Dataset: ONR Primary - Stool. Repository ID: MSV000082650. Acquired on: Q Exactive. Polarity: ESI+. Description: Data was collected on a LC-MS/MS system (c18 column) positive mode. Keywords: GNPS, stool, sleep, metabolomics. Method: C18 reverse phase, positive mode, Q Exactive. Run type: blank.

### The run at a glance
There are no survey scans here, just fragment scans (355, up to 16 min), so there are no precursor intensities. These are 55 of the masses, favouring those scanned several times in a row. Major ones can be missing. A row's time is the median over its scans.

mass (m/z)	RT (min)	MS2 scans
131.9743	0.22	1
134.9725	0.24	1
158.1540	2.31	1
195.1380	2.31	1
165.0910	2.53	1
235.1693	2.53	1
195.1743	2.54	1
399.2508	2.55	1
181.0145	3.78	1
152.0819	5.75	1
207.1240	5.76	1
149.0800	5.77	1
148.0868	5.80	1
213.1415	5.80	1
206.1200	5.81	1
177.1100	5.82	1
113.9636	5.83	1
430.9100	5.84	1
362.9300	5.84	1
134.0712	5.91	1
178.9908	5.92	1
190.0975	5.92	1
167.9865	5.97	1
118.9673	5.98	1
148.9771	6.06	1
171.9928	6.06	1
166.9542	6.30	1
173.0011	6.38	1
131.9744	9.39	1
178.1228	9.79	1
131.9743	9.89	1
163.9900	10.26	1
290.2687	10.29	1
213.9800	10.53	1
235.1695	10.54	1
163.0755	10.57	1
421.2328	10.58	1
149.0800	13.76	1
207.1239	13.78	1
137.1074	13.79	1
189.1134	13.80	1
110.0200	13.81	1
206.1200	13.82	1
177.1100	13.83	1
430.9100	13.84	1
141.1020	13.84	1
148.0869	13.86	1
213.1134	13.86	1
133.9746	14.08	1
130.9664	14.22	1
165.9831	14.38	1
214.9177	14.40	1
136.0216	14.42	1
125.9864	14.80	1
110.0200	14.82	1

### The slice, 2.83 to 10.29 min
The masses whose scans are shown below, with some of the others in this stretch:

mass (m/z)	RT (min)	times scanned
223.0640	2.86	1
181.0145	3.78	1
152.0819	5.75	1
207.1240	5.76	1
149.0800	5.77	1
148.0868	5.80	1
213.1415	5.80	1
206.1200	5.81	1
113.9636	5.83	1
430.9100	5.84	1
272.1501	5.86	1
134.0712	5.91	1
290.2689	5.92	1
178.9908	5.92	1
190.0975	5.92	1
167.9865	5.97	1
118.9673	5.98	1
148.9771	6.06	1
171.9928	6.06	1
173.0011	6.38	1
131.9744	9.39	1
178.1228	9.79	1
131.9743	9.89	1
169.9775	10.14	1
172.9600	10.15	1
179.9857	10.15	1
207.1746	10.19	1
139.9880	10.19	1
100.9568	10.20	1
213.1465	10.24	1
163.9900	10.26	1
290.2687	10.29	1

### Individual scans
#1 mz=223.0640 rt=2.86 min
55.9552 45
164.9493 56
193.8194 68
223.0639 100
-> Tentative composition C9H19S3+. Some main peaks are unassigned, so the spectrum may be mixed.

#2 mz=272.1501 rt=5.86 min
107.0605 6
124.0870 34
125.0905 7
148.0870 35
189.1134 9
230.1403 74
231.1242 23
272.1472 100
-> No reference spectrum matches. Formula: undetermined. Mass differences fit C2H2O to 230.1403.

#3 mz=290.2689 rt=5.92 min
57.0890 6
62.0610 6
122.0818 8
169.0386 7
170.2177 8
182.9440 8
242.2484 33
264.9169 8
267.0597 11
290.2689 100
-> Composition C16H36NO3+; not identified further.

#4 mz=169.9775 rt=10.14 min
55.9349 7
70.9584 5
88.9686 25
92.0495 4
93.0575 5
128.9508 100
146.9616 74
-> Reads as inorganic or metal-containing ion.

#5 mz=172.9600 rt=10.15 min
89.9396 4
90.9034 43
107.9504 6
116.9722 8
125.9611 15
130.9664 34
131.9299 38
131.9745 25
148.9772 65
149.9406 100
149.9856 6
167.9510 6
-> Reads as inorganic or metal-containing ion.

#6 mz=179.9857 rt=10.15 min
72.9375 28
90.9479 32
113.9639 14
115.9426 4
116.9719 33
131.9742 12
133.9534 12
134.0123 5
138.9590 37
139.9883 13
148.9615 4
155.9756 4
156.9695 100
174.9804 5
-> Reads as iron adduct ion (FeC5H6N3O+).

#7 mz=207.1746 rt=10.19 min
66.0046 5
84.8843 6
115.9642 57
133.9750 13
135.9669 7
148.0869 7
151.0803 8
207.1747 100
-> Tentative composition C14H23O+. This spectrum alone may not be enough to confirm it.

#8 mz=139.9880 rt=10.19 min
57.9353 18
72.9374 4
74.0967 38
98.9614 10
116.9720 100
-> Reads as inorganic or metal-containing ion. This scan alone may not settle the call.

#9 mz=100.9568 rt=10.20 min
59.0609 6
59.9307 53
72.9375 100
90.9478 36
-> Reads as inorganic or metal-containing ion.

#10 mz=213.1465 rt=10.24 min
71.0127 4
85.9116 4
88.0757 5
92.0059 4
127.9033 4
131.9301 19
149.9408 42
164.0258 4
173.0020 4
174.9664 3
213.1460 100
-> Reads as inorganic or metal-containing ion.

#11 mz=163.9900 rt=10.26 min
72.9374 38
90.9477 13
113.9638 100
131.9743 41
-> Reads as inorganic or metal-containing ion.

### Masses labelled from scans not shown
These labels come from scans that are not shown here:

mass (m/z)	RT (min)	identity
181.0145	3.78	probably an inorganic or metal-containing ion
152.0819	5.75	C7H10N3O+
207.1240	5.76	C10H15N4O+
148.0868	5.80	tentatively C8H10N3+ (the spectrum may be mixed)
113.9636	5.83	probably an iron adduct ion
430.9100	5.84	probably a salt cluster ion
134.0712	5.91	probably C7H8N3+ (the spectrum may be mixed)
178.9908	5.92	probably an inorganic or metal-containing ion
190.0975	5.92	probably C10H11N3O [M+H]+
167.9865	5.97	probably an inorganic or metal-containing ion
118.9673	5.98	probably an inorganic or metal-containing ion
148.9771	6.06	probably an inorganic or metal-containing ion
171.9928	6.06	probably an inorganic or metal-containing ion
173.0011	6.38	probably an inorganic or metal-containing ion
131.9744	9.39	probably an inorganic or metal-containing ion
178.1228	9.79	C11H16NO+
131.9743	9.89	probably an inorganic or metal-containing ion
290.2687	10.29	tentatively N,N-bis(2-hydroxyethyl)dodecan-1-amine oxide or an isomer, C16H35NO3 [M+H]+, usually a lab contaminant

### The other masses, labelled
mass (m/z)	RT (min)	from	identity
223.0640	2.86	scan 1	tentatively C9H19S3+ (the spectrum may be mixed)
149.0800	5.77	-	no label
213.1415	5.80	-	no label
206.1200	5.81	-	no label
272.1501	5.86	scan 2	no label
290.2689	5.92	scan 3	probably C16H36NO3+
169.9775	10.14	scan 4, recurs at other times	probably an inorganic or metal-containing ion (perhaps background, or a peak's tail)
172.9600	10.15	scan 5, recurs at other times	probably an inorganic or metal-containing ion (perhaps background, or a peak's tail)
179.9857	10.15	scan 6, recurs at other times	probably an iron adduct ion (perhaps background, or a peak's tail)
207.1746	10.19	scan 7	tentatively C14H23O+
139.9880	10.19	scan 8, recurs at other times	probably an inorganic or metal-containing ion (perhaps background, or a peak's tail)
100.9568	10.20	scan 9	probably an inorganic or metal-containing ion
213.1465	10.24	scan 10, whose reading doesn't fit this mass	no label
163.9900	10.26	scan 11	probably an inorganic or metal-containing ion